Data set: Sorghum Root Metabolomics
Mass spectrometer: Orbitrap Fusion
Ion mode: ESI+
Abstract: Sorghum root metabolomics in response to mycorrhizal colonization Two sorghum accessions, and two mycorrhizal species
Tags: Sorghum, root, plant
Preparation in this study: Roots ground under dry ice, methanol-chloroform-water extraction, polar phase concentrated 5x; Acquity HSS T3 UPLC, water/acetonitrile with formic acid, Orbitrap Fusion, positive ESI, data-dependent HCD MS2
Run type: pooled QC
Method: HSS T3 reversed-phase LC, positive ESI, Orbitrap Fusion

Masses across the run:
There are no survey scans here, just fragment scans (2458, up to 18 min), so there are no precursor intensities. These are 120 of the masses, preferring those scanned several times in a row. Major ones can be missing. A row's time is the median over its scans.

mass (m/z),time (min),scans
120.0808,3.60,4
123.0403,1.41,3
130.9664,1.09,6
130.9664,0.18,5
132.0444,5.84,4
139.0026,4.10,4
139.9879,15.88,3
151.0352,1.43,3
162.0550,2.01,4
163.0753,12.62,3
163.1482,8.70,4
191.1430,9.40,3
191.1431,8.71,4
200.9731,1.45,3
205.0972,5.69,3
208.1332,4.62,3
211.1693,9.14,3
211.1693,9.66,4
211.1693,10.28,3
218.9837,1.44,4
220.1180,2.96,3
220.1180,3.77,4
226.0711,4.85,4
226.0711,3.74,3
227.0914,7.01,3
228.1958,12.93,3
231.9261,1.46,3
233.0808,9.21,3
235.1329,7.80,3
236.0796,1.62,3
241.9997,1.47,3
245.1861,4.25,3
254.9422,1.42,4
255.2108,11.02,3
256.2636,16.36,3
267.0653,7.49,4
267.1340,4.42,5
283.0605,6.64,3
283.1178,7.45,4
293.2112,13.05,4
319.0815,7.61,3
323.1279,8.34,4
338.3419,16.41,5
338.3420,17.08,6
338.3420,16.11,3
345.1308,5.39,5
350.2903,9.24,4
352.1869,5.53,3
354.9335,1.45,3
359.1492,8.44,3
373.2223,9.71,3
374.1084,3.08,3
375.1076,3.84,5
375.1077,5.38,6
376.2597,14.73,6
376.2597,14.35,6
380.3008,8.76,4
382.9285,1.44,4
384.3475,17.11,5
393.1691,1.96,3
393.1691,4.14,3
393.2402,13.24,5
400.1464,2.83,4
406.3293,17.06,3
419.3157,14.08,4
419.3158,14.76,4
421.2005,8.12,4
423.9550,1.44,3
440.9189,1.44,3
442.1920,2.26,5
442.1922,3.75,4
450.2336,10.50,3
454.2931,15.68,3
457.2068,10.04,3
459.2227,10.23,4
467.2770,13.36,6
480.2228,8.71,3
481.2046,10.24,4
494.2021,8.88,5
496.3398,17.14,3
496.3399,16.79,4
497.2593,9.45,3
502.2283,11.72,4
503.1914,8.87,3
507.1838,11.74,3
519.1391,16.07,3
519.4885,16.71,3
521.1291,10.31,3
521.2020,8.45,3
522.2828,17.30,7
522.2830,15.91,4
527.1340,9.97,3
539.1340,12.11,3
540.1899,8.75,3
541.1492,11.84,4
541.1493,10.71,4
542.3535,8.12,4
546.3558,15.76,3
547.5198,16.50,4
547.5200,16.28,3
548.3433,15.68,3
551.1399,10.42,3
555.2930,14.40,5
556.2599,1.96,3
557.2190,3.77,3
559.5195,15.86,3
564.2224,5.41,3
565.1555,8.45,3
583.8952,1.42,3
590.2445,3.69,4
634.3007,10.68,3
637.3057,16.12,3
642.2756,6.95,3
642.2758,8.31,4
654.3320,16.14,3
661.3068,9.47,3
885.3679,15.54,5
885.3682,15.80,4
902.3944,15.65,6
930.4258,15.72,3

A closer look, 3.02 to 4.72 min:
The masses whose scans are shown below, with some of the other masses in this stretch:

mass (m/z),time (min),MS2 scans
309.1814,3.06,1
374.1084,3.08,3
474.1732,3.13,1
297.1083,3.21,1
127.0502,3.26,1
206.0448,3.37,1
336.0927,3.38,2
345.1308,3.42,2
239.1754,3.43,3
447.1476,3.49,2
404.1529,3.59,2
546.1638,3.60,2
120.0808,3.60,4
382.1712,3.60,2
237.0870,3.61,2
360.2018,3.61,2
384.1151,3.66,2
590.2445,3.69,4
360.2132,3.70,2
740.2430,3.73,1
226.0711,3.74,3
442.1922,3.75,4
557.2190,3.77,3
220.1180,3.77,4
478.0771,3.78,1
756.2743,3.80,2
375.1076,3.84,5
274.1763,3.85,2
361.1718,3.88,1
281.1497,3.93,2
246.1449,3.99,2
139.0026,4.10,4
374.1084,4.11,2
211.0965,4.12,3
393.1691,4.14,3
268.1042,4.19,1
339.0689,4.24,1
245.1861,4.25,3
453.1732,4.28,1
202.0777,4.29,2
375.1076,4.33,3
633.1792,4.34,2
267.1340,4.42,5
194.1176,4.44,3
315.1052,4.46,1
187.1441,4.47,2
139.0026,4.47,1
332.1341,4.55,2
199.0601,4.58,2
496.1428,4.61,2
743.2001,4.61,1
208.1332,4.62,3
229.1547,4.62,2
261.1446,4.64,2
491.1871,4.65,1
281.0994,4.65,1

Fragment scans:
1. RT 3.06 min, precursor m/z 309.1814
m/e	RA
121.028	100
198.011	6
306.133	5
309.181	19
C16H25N2O4+; most likely C16H24N2O4 as [M+H]+. No structure assigned. This scan alone may not settle the call.
Peak formulas, by exact mass:
121.028 C7H5O2+ (C9H20N2O2 lost)
309.181 precursor

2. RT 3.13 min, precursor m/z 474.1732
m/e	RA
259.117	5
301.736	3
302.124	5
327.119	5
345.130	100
[M+H]+ of C20H23N7O7; a weak lead is Folinic acid, Nc1nc(=O)c2c([nH]1)NCC(CNc1ccc(C(=O)NC(CCC(=O)O)C(=O)O)cc1)N2C=O or something close to it. Class: Carboxylic acids and derivatives.
Peak formulas, by exact mass:
302.124 C14H16N5O3+ (C6H8N2O4 lost)
327.119 C15H15N6O3+ (C5H9NO4 lost)
345.130 C15H17N6O4+ (C5H7NO3 lost)
Ranked candidates for C20H23N7O7 [M+H]+:
29% Folinic acid, Nc1nc(=O)c2c([nH]1)NCC(CNc1ccc(C(=O)NC(CCC(=O)O)C(=O)O)cc1)N2C=O
15% CN1C(=O)c2nc(N)nc(=O)n2CC1CNc1ccc(C(=O)NC(CCC(=O)O)C(=O)O)cc1
5% 10-Formyltetrahydrofolate, Nc1nc2c(c(=O)[nH]1)NC(CN(C=O)c1ccc(C(=O)NC(CCC(=O)O)C(=O)O)cc1)CN2
5% Nc1nc(O)c2c(n1)NC(CNc1ccc(C(=O)NC(CCC(=O)O)C(=O)O)cc1)CN2C=O
46% none of these

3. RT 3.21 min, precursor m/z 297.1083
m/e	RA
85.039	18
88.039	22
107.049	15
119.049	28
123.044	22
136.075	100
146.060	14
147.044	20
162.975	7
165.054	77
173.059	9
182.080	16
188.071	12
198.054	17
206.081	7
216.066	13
[M+H]+ of C13H16N2O6; probably Aspartyltyrosine, NC(CC(=O)O)C(=O)NC(Cc1ccc(O)cc1)C(=O)O or a near isomer. Class: Carboxylic acids and derivatives.
Peak formulas, by exact mass:
85.039 C3H5N2O+
88.039 C3H6NO2+
107.049 C7H7O+ (C6H10N2O5 lost)
119.049 C8H7O+ (C5H10N2O5 lost)
123.044 C7H7O2+ (C6H10N2O4 lost)
136.075 C8H10NO+ (C5H7NO5 lost)
146.060 C9H8NO+ (C4H9NO5 lost)
147.044 C9H7O2+ (C4H10N2O4 lost)
165.054 C9H9O3+ (C4H8N2O3 lost)
173.059 C11H9O2+ (C2H8N2O4 lost)
182.080 C9H12NO3+ (C4H5NO3 lost)
188.071 C11H10NO2+ (C2H7NO4 lost)
198.054 C12H8NO2+
206.081 C11H12NO3+ (C2H5NO3 lost)

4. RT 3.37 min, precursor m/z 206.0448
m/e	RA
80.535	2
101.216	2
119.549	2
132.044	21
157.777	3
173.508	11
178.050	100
[M+H]+ of C10H7NO4; probably xanthurenic acid, O=C(O)c1cc(O)c2cccc(O)c2n1 or a near isomer. Class: Quinolines and derivatives.
Peak formulas, by exact mass:
132.044 C8H6NO+ (C2H2O3 lost)
178.050 C9H8NO3+ (CO lost)
Ranked candidates for C10H7NO4 [M+H]+:
36% xanthurenic acid, O=C(O)c1cc(O)c2cccc(O)c2n1
4% 6-hydroxykynurenic acid, O=C(O)c1cc(=O)c2cc(O)ccc2[nH]1
60% none of these

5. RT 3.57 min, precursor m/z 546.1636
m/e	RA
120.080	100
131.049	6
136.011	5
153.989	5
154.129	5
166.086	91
By mass alone: 166.086 C9H12NO2+, 120.080 C8H10N+. Possible markers: 120.080 (phenylalanine immonium).

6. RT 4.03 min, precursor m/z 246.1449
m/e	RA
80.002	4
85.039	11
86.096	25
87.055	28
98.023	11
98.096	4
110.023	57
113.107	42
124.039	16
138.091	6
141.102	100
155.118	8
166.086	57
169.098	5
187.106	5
[M+H]+ of C10H19N3O4; a weak lead is Asn-Leu, CC(C)CC(NC(=O)C(N)CC(N)=O)C(=O)O or something close to it. Class: Carboxylic acids and derivatives.
Peak formulas, by exact mass:
85.039 C3H5N2O+ (C7H15NO3 lost)
86.096 C5H12N+ (C5H8N2O4 lost)
87.055 C3H7N2O+ (C7H13NO3 lost)
98.023 C4H4NO2+ (C6H16N2O2 lost)
98.096 C6H12N+ (C4H8N2O4 lost)
110.023 C5H4NO2+
113.107 C6H13N2+ (C4H7NO4 lost)
124.039 C6H6NO2+
138.091 C8H12NO+ (C2H8N2O3 lost)
141.102 C7H13N2O+ (C3H7NO3 lost)
155.118 C8H15N2O+ (C2H5NO3 lost)
166.086 C9H12NO2+
169.098 C8H13N2O2+ (C2H7NO2 lost)
187.106 C8H15N2O3+ (C2H5NO lost)

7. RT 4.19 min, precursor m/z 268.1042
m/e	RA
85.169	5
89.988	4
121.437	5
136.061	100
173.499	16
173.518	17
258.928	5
The ion is C10H14N5O4+.
Peak formulas, by exact mass:
136.061 C5H6N5+ (C5H8O4 lost)
Ranked candidates for C10H13N5O4 [M+H]+:
14% 2-(hydroxymethyl)-5-(2-imino-1H-purin-9-yl)oxolane-3,4-diol, N=c1nc2c(c[nH]1)ncn2C1OC(CO)C(O)C1O
9% Adenosine, Nc1ncnc2c1ncn2C1OC(CO)C(O)C1O
5% 2-(6-aminopurin-9-yl)oxane-3,4,5-triol, Nc1ncnc2c1ncn2C1OCC(O)C(O)C1O
72% none of these

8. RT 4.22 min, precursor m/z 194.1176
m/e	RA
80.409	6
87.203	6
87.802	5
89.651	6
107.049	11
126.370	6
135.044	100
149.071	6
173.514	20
The ion is C11H16NO2+.
Peak formulas, by exact mass:
107.049 C7H7O+ (C4H9NO lost)
135.044 C8H7O2+ (C3H9N lost)

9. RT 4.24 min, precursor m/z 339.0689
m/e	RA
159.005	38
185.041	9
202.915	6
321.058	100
C13H16NaO9+; most likely C13H16O9 as [M+Na]+. No structure assigned.

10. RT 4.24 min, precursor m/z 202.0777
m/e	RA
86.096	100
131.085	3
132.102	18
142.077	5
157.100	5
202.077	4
Unknown.

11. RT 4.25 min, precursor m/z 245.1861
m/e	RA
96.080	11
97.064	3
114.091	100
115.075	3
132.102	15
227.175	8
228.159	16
[M+H]+ of C12H24N2O3, probably N-(6-aminohexanoyl)-6-aminohexanoic acid, NCCCCCC(=O)NCCCCCC(=O)O. Class: Fatty Acyls.
Peak formulas, by exact mass:
96.080 C6H10N+ (C6H15NO3 lost)
114.091 C6H12NO+ (piece *C(=O)CCCCCN)
132.102 C6H14NO2+ (piece *NCCCCCC(=O)O)
227.175 C12H23N2O2+ (H2O lost)
228.159 C12H22NO3+ (NH3 lost)
Ranked candidates for C12H24N2O3 [M+H]+:
74% N-(6-aminohexanoyl)-6-aminohexanoic acid, NCCCCCC(=O)NCCCCCC(=O)O
26% none of these

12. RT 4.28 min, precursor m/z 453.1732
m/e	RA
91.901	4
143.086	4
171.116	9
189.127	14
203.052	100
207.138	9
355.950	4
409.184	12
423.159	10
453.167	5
C20H30NaO10+; most likely C20H30O10 as [M+Na]+. No structure assigned.
Peak formulas, by exact mass:
143.086 C11H11+
171.116 C13H15+
189.127 C13H17O+
203.052 C6H12NaO6+
207.138 C13H19O2+
453.167 precursor

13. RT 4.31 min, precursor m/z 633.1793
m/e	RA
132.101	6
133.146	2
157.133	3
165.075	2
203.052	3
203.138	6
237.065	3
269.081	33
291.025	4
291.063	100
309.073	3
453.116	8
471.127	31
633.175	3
C28H34NaO15+; most likely C28H34O15 as [M+Na]+. No structure assigned.
Peak formulas, by exact mass:
269.081 C16H13O4+
291.025 C15H8NaO5+
291.063 C16H12NaO4+
471.127 C24H23O10+
633.175 precursor

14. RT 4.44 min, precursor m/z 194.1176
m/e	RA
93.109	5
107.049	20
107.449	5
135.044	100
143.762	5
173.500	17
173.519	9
The ion is C11H16NO2+.
Peak formulas, by exact mass:
107.049 C7H7O+ (C4H9NO lost)
135.044 C8H7O2+ (C3H9N lost)

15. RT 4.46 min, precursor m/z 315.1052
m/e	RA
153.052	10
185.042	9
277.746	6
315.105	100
C12H20NaO8+; most likely C12H20O8 as [M+Na]+. No structure assigned.
Peak formulas, by exact mass:
153.052 C6H10NaO3+ (C6H10O5 lost)
185.042 C6H10NaO5+ (C6H10O3 lost)
315.105 precursor
Ranked candidates for C12H20O8 [M+Na]+:
14% CC1(C)COC(=O)C1OC1OC(CO)C(O)C(O)C1O
86% none of these

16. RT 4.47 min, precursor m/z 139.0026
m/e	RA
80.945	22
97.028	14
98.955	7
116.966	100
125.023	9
Reads as inorganic or metal-containing ion.

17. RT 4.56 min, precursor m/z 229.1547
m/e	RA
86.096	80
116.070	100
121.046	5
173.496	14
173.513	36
C11H21N2O3+; most likely C11H20N2O3 as [M+H]+. No structure assigned. Class: Carboxylic acids and derivatives.
Peak formulas, by exact mass:
86.096 C5H12N+ (C6H9NO3 lost)
116.070 C5H10NO2+ (C6H11NO lost)
Ranked candidates for C11H20N2O3 [M+H]+:
40% H-Ile-Pro-OH, CCC(C)C(N)C(=O)N1CCCC1C(=O)O
11% Leucylproline, CC(C)CC(N)C(=O)N1CCCC1C(=O)O
49% none of these

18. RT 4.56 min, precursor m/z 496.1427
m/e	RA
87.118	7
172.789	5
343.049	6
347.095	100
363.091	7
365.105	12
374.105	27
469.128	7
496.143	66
The ion is C20H27NNaO12+.

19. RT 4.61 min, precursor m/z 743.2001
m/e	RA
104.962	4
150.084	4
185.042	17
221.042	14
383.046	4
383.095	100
Ion formula probably C30H40NaO20+.
Peak formulas, by exact mass:
185.042 C6H10NaO5+
221.042 C9H10NaO5+
383.095 C17H19O10+

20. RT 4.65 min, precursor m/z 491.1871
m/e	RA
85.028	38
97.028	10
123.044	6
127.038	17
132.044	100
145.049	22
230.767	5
[M+NH4]+ of C20H27NO12; a weak lead is Proteacin, N#CC(OC1OC(CO)C(O)C(O)C1O)c1ccc(OC2OC(CO)C(O)C(O)C2O)cc1 or something close to it.
Peak formulas, by exact mass:
85.028 C4H5O2+
97.028 C5H5O2+
123.044 C7H7O2+
127.038 C6H7O3+
132.044 C8H6NO+
145.049 C6H9O4+
Ranked candidates for C20H27NO12 [M+NH4]+:
20% Proteacin, N#CC(OC1OC(CO)C(O)C(O)C1O)c1ccc(OC2OC(CO)C(O)C(O)C2O)cc1
3% Dhurrin 6'-glucoside, N#CC(OC1OC(COC2OC(CO)C(O)C(O)C2O)C(O)C(O)C1O)c1ccc(O)cc1
77% none of these

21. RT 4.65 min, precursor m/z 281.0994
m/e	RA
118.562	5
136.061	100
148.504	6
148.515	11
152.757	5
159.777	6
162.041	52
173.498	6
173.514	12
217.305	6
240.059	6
C10H13N6O4+; most likely C10H12N6O4 as [M+H]+. No structure assigned.
Peak formulas, by exact mass:
136.061 C5H6N5+ (C5H7NO4 lost)
162.041 C6H4N5O+ (C4H9NO3 lost)

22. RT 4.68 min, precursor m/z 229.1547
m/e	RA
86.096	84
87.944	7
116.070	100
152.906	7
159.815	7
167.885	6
C11H21N2O3+; most likely C11H20N2O3 as [M+H]+. No structure assigned.
Peak formulas, by exact mass:
86.096 C5H12N+ (C6H9NO3 lost)
116.070 C5H10NO2+ (C6H11NO lost)
Ranked candidates for C11H20N2O3 [M+H]+:
20% H-Ile-Pro-OH, CCC(C)C(N)C(=O)N1CCCC1C(=O)O
13% Leucylproline, CC(C)CC(N)C(=O)N1CCCC1C(=O)O
67% none of these

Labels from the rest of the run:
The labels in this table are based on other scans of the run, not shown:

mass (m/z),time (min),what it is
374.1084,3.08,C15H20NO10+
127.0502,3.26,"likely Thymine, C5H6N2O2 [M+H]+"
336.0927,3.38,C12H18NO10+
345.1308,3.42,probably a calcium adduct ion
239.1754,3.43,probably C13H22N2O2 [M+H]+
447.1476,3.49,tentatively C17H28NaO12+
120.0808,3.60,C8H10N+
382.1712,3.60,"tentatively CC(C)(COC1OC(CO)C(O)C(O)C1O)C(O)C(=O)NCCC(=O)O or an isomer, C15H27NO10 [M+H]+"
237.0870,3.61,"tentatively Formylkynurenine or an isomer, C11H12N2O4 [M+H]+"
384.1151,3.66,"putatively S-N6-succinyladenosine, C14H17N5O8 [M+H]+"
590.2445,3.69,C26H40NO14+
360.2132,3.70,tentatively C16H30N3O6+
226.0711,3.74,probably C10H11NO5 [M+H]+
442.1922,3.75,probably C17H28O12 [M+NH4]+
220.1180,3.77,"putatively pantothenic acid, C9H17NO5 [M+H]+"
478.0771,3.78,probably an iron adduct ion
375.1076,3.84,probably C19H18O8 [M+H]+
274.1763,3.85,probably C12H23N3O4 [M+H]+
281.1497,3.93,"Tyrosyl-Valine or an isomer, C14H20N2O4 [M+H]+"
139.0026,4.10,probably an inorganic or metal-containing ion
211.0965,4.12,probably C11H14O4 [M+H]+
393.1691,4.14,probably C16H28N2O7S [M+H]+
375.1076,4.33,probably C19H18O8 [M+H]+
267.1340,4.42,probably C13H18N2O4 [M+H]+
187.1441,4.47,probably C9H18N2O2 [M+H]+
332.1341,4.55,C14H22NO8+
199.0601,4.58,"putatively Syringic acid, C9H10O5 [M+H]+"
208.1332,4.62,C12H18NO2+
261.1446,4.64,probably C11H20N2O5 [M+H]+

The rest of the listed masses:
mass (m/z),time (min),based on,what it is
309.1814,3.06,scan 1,probably C16H24N2O4 [M+H]+
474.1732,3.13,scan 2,"tentatively Folinic acid or an isomer, C20H23N7O7 [M+H]+"
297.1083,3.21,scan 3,"likely Aspartyltyrosine or an isomer, C13H16N2O6 [M+H]+"
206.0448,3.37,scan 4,"likely xanthurenic acid or an isomer, C10H7NO4 [M+H]+"
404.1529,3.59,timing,probably [M+Na]+ of the molecule that gives 382.1712 (C15H27NO10)
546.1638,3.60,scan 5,unknown
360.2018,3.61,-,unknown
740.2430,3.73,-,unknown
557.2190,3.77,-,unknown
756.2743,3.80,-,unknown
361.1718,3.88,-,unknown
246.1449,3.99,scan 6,"tentatively Asn-Leu or an isomer, C10H19N3O4 [M+H]+"
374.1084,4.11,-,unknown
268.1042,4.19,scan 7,C10H14N5O4+
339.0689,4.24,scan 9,probably C13H16O9 [M+Na]+
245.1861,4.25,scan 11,"likely N-(6-aminohexanoyl)-6-aminohexanoic acid, C12H24N2O3 [M+H]+, usually a lab contaminant"
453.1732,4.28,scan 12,probably C20H30O10 [M+Na]+
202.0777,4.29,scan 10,unknown
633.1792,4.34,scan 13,probably C28H34O15 [M+Na]+
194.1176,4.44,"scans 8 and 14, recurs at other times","C11H16NO2+ (perhaps background, or a peak's tail)"
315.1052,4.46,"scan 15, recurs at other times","probably C12H20O8 [M+Na]+ (perhaps background, or a peak's tail)"
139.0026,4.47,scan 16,probably an inorganic or metal-containing ion
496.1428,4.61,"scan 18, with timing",probably [M+Na]+ of the molecule that gives 491.1871 (tentatively Proteacin or an isomer)
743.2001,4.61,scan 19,tentatively C30H40NaO20+
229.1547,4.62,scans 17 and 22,probably C11H20N2O3 [M+H]+
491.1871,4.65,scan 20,"tentatively Proteacin or an isomer, C20H27NO12 [M+NH4]+"
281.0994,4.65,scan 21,probably C10H12N6O4 [M+H]+

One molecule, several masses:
- At 3.60 min, 2 masses probably come from one molecule, tentatively CC(C)(COC1OC(CO)C(O)C(O)C1O)C(O)C(=O)NCCC(=O)O or an isomer (C15H27NO10): 382.1712 [M+H]+ and 404.1529 [M+Na]+.
- At 4.65 min, 2 masses probably come from one molecule, tentatively Proteacin or an isomer (C20H27NO12): 491.1871 [M+NH4]+ and 496.1428 [M+Na]+.